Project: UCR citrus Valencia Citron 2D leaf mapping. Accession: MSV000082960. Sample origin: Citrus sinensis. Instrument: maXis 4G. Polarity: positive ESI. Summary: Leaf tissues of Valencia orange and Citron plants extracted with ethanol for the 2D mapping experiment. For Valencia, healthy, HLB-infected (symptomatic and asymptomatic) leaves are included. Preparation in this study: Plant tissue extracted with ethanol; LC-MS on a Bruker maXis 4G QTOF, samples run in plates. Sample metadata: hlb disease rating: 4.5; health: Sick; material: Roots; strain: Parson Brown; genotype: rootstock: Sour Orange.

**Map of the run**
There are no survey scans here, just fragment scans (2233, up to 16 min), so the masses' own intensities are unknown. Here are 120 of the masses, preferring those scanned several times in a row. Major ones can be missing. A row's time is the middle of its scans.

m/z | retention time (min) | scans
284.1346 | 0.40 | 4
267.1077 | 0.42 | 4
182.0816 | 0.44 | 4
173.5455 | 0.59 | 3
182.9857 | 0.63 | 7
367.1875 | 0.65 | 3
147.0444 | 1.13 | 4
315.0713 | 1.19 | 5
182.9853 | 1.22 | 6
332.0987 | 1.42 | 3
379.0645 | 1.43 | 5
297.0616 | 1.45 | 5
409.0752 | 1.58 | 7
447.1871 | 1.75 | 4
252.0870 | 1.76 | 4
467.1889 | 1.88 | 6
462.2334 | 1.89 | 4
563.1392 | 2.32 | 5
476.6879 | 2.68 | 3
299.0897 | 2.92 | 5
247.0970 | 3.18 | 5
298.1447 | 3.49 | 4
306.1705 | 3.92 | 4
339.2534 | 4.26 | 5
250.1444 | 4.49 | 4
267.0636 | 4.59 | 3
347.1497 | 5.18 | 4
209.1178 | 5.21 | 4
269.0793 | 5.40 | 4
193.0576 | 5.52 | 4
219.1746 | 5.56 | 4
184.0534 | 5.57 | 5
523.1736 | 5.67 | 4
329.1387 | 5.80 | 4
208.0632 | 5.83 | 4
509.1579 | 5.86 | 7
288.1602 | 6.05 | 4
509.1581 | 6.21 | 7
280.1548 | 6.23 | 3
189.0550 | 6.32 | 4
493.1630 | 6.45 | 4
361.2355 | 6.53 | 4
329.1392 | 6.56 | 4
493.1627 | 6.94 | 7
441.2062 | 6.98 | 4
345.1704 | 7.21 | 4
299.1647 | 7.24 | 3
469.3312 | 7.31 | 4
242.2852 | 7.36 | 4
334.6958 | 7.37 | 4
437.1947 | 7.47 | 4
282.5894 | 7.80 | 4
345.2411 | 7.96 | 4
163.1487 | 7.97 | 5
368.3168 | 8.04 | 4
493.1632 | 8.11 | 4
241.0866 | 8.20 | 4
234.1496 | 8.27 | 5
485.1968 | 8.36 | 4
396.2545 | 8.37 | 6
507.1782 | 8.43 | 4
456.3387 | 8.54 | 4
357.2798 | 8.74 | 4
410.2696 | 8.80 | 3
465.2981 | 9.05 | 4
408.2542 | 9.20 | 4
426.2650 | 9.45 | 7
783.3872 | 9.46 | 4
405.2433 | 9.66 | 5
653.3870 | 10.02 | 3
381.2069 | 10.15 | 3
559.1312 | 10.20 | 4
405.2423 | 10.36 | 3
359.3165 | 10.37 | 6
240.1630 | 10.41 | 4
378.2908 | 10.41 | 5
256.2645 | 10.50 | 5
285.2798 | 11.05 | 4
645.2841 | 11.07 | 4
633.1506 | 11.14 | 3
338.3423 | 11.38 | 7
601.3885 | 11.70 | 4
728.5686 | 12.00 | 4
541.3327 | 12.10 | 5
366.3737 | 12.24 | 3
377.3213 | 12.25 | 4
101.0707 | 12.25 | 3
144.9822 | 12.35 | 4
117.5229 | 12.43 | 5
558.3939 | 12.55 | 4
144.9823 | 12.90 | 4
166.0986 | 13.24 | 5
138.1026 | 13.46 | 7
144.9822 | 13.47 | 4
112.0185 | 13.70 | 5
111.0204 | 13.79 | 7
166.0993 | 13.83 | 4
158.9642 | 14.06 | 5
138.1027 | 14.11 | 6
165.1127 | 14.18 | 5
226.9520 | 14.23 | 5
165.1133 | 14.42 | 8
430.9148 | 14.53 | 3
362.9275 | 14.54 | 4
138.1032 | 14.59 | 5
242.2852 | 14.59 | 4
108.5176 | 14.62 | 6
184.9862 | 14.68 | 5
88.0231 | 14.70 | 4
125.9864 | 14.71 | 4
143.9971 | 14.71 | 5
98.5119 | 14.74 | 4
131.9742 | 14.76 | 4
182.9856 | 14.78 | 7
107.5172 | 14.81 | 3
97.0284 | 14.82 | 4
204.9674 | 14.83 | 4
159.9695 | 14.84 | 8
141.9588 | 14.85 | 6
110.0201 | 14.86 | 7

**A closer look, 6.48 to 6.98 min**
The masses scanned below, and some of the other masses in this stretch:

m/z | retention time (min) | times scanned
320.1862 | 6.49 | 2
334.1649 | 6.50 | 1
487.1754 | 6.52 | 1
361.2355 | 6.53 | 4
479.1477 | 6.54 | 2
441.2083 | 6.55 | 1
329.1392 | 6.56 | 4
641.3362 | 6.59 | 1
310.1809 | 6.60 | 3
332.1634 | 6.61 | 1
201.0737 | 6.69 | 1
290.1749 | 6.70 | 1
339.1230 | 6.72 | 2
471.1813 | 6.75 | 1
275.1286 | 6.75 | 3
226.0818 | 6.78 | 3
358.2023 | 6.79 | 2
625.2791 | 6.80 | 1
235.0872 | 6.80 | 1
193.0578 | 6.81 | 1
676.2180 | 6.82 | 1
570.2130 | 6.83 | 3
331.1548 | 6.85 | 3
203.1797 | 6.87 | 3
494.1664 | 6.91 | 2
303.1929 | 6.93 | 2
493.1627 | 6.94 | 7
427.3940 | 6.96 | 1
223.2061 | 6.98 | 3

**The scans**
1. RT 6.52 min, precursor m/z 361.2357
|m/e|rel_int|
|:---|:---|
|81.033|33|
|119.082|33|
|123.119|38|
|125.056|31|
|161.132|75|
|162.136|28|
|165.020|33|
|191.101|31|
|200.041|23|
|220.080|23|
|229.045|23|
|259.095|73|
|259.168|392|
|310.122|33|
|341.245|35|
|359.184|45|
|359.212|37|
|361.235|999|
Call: Best ion formula, uncertain: C20H34NaO4+. A better scan would help confirm this.
Fragment ions:
  m/z 81.033 C5H5O+
  m/z 125.056 C5H10NaO2+
  m/z 361.235 precursor

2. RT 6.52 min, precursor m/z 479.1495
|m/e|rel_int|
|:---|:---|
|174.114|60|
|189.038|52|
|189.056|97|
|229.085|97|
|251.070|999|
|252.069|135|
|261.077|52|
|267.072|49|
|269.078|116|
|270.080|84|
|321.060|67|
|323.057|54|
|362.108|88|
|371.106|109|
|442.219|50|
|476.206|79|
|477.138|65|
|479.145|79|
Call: Composition C28H24NaO6+; not identified further. A better scan would help confirm this.
Fragment ions:
  m/z 189.038 C5H10NaO6+
  m/z 189.056 C11H9O3+
  m/z 261.077 C14H13O5+
  m/z 269.078 C14H14NaO4+
  m/z 323.057 C18H11O6+
  m/z 479.145 precursor

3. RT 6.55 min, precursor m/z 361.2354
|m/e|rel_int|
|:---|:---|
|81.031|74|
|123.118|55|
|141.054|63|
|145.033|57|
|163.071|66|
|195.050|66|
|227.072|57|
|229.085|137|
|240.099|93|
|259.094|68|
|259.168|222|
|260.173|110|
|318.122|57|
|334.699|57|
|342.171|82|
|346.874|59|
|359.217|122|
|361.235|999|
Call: Best ion formula, uncertain: C20H34NaO4+. A better scan would help confirm this.

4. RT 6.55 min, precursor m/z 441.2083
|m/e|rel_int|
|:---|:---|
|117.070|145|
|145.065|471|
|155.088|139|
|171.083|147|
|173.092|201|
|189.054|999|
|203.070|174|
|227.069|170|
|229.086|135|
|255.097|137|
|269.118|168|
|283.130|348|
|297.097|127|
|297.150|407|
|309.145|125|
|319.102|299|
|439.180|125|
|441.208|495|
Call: Unassigned.

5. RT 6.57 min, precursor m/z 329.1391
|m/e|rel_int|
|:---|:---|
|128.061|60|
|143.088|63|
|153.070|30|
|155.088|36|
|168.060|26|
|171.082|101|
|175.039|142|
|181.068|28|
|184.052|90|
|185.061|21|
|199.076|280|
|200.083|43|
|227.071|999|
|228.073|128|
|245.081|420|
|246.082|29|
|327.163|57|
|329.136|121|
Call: Composition C19H21O5+; not identified further. Likely class: Coumarins and derivatives.
Structure candidates for C19H22O6 [M+H-H2O]+, most likely first:
  0.08 CC(C)CC(=O)OC1C(O)c2c(ccc3ccc(=O)oc23)OC1(C)C
  0.05 CC(C)CC(=O)OC1c2c(ccc3ccc(=O)oc23)OC(C)(C)C1O
  0.87 something else
Fragment ions:
  m/z 171.082 C12H11O+
  m/z 175.039 C10H7O3+
  m/z 199.076 C13H11O2+
  m/z 227.071 C14H11O3+
  m/z 245.081 C14H13O4+ loss of C5H8O
  m/z 329.136 precursor

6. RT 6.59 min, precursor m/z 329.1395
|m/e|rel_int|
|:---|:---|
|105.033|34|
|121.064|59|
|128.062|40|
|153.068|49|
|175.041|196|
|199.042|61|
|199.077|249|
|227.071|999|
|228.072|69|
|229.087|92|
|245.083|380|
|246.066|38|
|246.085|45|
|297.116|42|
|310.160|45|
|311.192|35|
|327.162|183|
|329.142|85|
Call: Composition C19H21O5+; not identified further. Likely class: Coumarins and derivatives.
Structure candidates for C19H22O6 [M+H-H2O]+, most likely first:
  0.08 CC(C)CC(=O)OC1C(O)c2c(ccc3ccc(=O)oc23)OC1(C)C
  0.05 CC(C)CC(=O)OC1c2c(ccc3ccc(=O)oc23)OC(C)(C)C1O
  0.87 something else
Fragment ions:
  m/z 175.041 C10H7O3+
  m/z 199.077 C13H11O2+
  m/z 227.071 C14H11O3+
  m/z 229.087 C14H13O3+
  m/z 245.083 C14H13O4+ loss of C5H8O
  m/z 297.116 C18H17O4+ loss of CH4O
  m/z 329.142 precursor

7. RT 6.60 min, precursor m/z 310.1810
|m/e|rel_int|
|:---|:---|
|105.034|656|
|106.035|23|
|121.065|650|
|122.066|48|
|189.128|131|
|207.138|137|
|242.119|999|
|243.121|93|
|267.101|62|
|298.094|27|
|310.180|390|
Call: Composition C20H24NO2+; not identified further. Likely class: Benzene and substituted derivatives.
Fragment ions:
  m/z 105.034 C7H5O+
  m/z 121.065 C8H9O+
  m/z 189.128 C13H17O+
  m/z 207.138 C13H19O2+
  m/z 242.119 C15H16NO2+ loss of C5H8
  m/z 310.180 precursor

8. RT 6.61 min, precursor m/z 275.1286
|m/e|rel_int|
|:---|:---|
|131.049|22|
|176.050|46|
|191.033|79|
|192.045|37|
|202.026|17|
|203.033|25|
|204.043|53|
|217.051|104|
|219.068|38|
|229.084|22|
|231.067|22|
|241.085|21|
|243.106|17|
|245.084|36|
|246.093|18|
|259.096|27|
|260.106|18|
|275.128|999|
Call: Ranked ion formulas (unconfirmed): C16H19O4+ 0.72. Under C16H19O4+: fragments: 259.096 C15H15O4+, 245.084 C14H13O4+, 241.085 C15H13O3+, 231.067 C13H11O4+, 219.068 C12H11O4+, 217.051 C12H9O4+, 203.033 C11H7O4+, 191.033 C10H7O4+, 131.049 C9H7O+. Mass differences fit C4H8 to 219.068.

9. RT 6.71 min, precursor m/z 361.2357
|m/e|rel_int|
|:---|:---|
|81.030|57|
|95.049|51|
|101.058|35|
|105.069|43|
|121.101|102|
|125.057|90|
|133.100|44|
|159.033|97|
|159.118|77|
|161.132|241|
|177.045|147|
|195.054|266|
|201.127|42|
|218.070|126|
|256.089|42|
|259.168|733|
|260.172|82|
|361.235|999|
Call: C20H34NaO4+; most likely C20H34O4 as [M+Na]+. No structure assigned.
Fragment ions:
  m/z 81.030 C3H6NaO+
  m/z 105.069 C8H9+
  m/z 121.101 C9H13+
  m/z 125.057 C5H10NaO2+
  m/z 159.118 C12H15+
  m/z 161.132 C12H17+
  m/z 201.127 C12H18NaO+
  m/z 259.168 C15H24NaO2+
  m/z 361.235 precursor

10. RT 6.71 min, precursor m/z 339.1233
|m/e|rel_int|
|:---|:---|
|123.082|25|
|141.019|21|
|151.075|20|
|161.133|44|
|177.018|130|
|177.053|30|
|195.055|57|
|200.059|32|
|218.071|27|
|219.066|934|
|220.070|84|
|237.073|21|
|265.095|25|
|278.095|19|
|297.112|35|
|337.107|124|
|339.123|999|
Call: C20H19O5+; most likely C20H18O5 as [M+H]+. No structure assigned.
Fragment ions:
  m/z 177.018 C9H5O4+
  m/z 219.066 C12H11O4+
  m/z 339.123 precursor

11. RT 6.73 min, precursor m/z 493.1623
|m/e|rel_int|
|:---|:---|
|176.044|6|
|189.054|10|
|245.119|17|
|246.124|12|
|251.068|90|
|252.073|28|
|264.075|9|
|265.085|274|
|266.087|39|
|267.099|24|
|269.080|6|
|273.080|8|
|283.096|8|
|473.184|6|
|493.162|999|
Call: C29H26NaO6+; most likely C29H26O6 as [M+Na]+. No structure assigned. Likely class: Coumarins and derivatives.
Fragment ions:
  m/z 245.119 C15H17O3+
  m/z 251.068 C14H12NaO3+
  m/z 267.099 C15H16NaO3+
  m/z 493.162 precursor

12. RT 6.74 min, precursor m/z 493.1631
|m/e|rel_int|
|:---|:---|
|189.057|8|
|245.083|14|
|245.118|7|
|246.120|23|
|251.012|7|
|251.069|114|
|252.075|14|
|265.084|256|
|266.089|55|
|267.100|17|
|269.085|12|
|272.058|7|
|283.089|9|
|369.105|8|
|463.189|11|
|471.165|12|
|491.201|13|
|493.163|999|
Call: C29H26NaO6+; most likely C29H26O6 as [M+Na]+. No structure assigned. Likely class: Coumarins and derivatives.
Fragment ions:
  m/z 245.083 C14H13O4+
  m/z 493.163 precursor

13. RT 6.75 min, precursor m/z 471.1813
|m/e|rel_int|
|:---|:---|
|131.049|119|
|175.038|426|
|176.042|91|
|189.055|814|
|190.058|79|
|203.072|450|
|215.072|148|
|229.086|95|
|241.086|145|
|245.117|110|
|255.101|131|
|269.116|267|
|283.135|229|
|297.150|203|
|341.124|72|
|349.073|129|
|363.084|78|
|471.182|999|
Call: C29H27O6+; most likely C29H26O6 as [M+H]+. No structure assigned. Likely class: Coumarins and derivatives.
Fragment ions:
  m/z 131.049 C9H7O+
  m/z 175.038 C10H7O3+
  m/z 189.055 C11H9O3+
  m/z 203.072 C12H11O3+
  m/z 215.072 C13H11O3+
  m/z 229.086 C14H13O3+
  m/z 241.086 C15H13O3+
  m/z 245.117 C15H17O3+
  m/z 255.101 C16H15O3+
  m/z 269.116 C17H17O3+
  m/z 283.135 C18H19O3+
  m/z 297.150 C19H21O3+
  m/z 349.073 C20H13O6+
  m/z 363.084 C21H15O6+
  m/z 471.182 precursor

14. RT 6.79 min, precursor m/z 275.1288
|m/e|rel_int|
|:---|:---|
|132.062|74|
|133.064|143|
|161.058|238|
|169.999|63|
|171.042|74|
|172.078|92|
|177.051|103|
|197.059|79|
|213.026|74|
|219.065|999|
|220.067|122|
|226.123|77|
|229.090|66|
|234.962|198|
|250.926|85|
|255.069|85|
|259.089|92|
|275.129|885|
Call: Best ion formula, uncertain: C16H19O4+.
Structure candidates for C16H18O4 [M+H]+, most likely first:
  0.18 Coumurrayin, COc1cc(OC)c2ccc(=O)oc2c1CC=C(C)C
  0.07 COc1ccc2oc(=O)c(CC=C(C)C)c(O)c2c1C
  0.03 COc1ccc(C)c2c(O)c(CC=C(C)C)c(=O)oc12
  0.72 something else
Fragment ions:
  m/z 197.059 C13H9O2+
  m/z 219.065 C12H11O4+ loss of C4H8
  m/z 275.129 precursor

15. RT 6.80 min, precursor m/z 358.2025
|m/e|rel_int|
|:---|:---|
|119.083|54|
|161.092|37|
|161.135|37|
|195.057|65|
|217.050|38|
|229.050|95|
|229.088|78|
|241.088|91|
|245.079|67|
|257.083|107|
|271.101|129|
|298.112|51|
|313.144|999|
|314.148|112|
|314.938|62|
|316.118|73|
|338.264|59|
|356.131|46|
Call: Best ion formula, uncertain: C21H28NO4+. A better scan would help confirm this.
Fragment ions:
  m/z 229.050 C13H9O4+
  m/z 229.088 C14H13O3+
  m/z 241.088 C15H13O3+
  m/z 257.083 C15H13O4+
  m/z 313.144 C19H21O4+ loss of C2H7N

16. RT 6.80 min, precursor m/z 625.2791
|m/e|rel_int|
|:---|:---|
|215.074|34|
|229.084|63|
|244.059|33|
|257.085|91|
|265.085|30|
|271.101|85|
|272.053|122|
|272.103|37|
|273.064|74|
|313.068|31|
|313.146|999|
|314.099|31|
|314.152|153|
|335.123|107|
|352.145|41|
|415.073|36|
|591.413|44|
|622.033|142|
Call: Composition C38H41O8+; not identified further.
Fragment ions:
  m/z 313.146 C19H21O4+

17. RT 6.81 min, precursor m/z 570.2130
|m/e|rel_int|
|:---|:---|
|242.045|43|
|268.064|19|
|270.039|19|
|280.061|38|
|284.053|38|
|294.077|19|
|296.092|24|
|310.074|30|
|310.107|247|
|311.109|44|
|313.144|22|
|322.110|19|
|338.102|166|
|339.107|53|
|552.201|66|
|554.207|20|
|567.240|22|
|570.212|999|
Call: Ranked ion formulas (unconfirmed): C33H32NO8+ 0.65. Under C33H32NO8+: assigned ions: 552.201 C33H30NO7+, 338.102 C19H16NO5+, 322.110 C19H16NO4+, 313.144 C19H21O4+, 310.107 C18H16NO4+, 310.074 C17H12NO5+, 296.092 C17H14NO4+, 294.077 C17H12NO4+, 280.061 C16H10NO4+, 270.039 C14H8NO5+, 242.045 C13H8NO4+. Mass differences fit H2O to 552.201.

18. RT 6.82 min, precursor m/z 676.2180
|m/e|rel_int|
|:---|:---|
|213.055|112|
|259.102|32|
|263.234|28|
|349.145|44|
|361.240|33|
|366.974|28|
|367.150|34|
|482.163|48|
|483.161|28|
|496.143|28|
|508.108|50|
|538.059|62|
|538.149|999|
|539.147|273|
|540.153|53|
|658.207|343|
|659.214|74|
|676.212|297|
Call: Ranked ion formulas (unconfirmed): C39H34NO10+ 0.70; C37H35NNaO10+ 0.26. If right, neutral C39H33NO10, [M+H]+. Under C39H34NO10+: assigned product ions: 658.207 C39H32NO9+, 539.147 C35H23O6+, 538.149 C31H24NO8+, 508.108 C29H18NO8+, 482.163 C29H24NO6+, 349.145 C22H21O4+, 213.055 C13H9O3+. Mass differences fit H2O to 658.207.

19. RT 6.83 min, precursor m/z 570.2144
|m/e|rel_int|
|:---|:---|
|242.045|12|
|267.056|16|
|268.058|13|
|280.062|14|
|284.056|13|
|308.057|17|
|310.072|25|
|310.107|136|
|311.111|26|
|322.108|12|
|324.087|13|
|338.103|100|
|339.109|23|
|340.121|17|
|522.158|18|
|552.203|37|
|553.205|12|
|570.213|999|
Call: Ranked ion formulas (unconfirmed): C33H32NO8+ 0.64. Under C33H32NO8+: fragment formulas: 552.203 C33H30NO7+, 522.158 C31H24NO7+, 340.121 C19H18NO5+, 338.103 C19H16NO5+, 324.087 C18H14NO5+, 322.108 C19H16NO4+, 310.107 C18H16NO4+, 310.072 C17H12NO5+, 308.057 C17H10NO5+, 284.056 C15H10NO5+, 280.062 C16H10NO4+, 242.045 C13H8NO4+. Mass differences fit H2O to 552.203.

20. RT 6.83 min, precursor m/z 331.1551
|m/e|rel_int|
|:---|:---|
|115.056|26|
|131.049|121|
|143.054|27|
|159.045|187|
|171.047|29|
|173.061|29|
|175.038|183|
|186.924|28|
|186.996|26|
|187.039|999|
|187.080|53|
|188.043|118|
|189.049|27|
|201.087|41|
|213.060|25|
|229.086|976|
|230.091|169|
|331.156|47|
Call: C19H23O5+; most likely C19H22O5 as [M+H]+. No structure assigned. Likely class: Coumarins and derivatives.
Structure candidates for C19H22O5 [M+H]+, most likely first:
  0.22 columbianetin isovalerate, CC(C)CC(=O)OC(C)(C)C1Cc2c(ccc3ccc(=O)oc23)O1
  0.08 CCC(C)C(=O)OC(C)(C)C1Cc2c(ccc3ccc(=O)oc23)O1
  0.70 something else
Fragment ions:
  m/z 131.049 C9H7O+
  m/z 159.045 C10H7O2+
  m/z 175.038 C10H7O3+
  m/z 187.039 C11H7O3+
  m/z 229.086 C14H13O3+
  m/z 331.156 precursor

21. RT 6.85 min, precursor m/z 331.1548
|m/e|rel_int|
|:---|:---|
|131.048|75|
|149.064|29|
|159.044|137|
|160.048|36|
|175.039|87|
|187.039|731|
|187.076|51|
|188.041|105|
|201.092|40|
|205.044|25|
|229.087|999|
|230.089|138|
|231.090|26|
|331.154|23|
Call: C19H23O5+; most likely C19H22O5 as [M+H]+. No structure assigned. Likely class: Coumarins and derivatives.
Structure candidates for C19H22O5 [M+H]+, most likely first:
  0.22 columbianetin isovalerate, CC(C)CC(=O)OC(C)(C)C1Cc2c(ccc3ccc(=O)oc23)O1
  0.08 CCC(C)C(=O)OC(C)(C)C1Cc2c(ccc3ccc(=O)oc23)O1
  0.70 something else
Fragment ions:
  m/z 131.048 C9H7O+
  m/z 159.044 C10H7O2+
  m/z 175.039 C10H7O3+
  m/z 187.039 C11H7O3+
  m/z 187.076 C12H11O2+
  m/z 201.092 C13H13O2+
  m/z 229.087 C14H13O3+
  m/z 331.154 precursor

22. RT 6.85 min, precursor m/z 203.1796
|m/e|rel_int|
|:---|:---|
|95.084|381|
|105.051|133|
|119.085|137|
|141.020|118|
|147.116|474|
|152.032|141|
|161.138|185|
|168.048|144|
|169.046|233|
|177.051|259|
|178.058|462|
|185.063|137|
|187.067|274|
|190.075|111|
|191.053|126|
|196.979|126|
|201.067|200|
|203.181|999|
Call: Best ion formula, uncertain: C15H23+. Some main peaks are unassigned, so the spectrum may be mixed.

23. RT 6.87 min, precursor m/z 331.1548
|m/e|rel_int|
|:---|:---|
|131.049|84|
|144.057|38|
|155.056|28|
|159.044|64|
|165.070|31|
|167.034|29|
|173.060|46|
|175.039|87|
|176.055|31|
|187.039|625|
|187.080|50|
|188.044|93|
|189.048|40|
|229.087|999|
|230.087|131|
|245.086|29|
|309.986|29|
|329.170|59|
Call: C19H23O5+; most likely C19H22O5 as [M+H]+. No structure assigned. Likely class: Coumarins and derivatives.
Structure candidates for C19H22O5 [M+H]+, most likely first:
  0.22 columbianetin isovalerate, CC(C)CC(=O)OC(C)(C)C1Cc2c(ccc3ccc(=O)oc23)O1
  0.08 CCC(C)C(=O)OC(C)(C)C1Cc2c(ccc3ccc(=O)oc23)O1
  0.70 something else
Fragment ions:
  m/z 131.049 C9H7O+
  m/z 159.044 C10H7O2+
  m/z 173.060 C11H9O2+
  m/z 175.039 C10H7O3+
  m/z 187.039 C11H7O3+
  m/z 229.087 C14H13O3+

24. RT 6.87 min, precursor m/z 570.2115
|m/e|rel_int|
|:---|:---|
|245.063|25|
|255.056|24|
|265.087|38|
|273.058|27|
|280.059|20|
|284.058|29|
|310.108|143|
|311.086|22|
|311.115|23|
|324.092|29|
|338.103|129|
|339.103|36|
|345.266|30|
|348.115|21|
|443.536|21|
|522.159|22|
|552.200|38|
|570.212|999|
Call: Ranked ion formulas (unconfirmed): C26H37NO11P+ 0.22. Mass differences fit H2O to 552.200.

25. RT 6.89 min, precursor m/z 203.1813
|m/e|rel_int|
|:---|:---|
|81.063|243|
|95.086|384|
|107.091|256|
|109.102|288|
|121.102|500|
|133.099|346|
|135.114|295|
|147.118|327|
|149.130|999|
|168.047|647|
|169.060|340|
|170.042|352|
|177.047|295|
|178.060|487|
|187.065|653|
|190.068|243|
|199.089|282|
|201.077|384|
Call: Mass differences fit C4H8 to 147.118. Low-mass fragments fit 147.118 C11H15+, 121.102 C9H13+, 109.102 C8H13+, 95.086 C7H11+.

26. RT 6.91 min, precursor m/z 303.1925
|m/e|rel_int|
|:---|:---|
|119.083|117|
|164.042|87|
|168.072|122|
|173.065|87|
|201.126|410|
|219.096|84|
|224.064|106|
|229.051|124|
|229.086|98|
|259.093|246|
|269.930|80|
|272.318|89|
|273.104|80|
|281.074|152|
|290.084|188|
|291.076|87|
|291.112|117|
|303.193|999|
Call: Best ion formula, uncertain: C17H28NaO3+. A better scan would help confirm this.

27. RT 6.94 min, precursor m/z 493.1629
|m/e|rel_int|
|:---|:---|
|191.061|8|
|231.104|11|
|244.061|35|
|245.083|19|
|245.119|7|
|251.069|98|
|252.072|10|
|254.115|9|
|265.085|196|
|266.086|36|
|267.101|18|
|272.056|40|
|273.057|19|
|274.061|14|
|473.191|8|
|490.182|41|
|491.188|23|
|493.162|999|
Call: C29H26NaO6+; most likely C29H26O6 as [M+Na]+. No structure assigned.
Fragment ions:
  m/z 231.104 C14H15O3+
  m/z 245.083 C14H13O4+
  m/z 251.069 C14H12NaO3+
  m/z 493.162 precursor

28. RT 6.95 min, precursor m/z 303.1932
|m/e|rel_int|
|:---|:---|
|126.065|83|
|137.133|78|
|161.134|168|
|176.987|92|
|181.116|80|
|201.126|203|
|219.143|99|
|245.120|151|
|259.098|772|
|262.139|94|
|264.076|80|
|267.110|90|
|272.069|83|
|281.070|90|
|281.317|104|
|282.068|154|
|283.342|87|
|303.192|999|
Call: Best ion formula, uncertain: C17H28NaO3+. A better scan would help confirm this.

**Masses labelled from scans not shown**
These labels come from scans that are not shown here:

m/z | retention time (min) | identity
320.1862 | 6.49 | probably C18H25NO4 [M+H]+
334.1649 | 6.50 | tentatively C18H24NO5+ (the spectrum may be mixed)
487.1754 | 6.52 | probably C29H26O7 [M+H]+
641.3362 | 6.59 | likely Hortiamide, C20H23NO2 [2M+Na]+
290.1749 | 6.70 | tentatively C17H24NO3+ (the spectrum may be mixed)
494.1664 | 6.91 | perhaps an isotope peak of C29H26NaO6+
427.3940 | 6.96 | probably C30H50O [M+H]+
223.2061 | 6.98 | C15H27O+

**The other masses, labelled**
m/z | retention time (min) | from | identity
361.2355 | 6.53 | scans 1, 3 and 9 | probably C20H34O4 [M+Na]+
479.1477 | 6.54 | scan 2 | probably C28H24NaO6+
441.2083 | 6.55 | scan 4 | unlabelled
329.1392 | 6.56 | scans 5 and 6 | C19H21O5+
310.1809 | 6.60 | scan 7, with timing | probably [M+H]+ of the molecule that gives 641.3362 (likely Hortiamide)
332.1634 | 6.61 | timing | probably [M+Na]+ of the molecule that gives 641.3362 (likely Hortiamide)
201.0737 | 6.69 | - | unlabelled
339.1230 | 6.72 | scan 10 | probably C20H18O5 [M+H]+
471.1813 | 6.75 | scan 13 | probably C29H26O6 [M+H]+
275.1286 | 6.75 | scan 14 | tentatively C16H19O4+
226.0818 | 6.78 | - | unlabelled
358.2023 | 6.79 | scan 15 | tentatively C21H28NO4+
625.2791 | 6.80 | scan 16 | C38H41O8+
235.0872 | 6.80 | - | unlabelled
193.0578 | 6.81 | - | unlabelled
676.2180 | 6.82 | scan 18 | unlabelled
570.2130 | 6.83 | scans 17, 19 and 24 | unlabelled
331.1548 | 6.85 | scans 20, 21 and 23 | probably C19H22O5 [M+H]+
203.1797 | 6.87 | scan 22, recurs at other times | tentatively C15H23+ (the spectrum may be mixed) (perhaps background, or a peak's tail)
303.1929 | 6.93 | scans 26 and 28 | tentatively C17H28NaO3+
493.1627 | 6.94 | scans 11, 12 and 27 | probably C29H26O6 [M+Na]+

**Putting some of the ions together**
- At 6.59 min, 3 masses probably come from one molecule, likely Hortiamide (C20H23NO2): 641.3362 [2M+Na]+, 310.1809 [M+H]+ and 332.1634 [M+Na]+.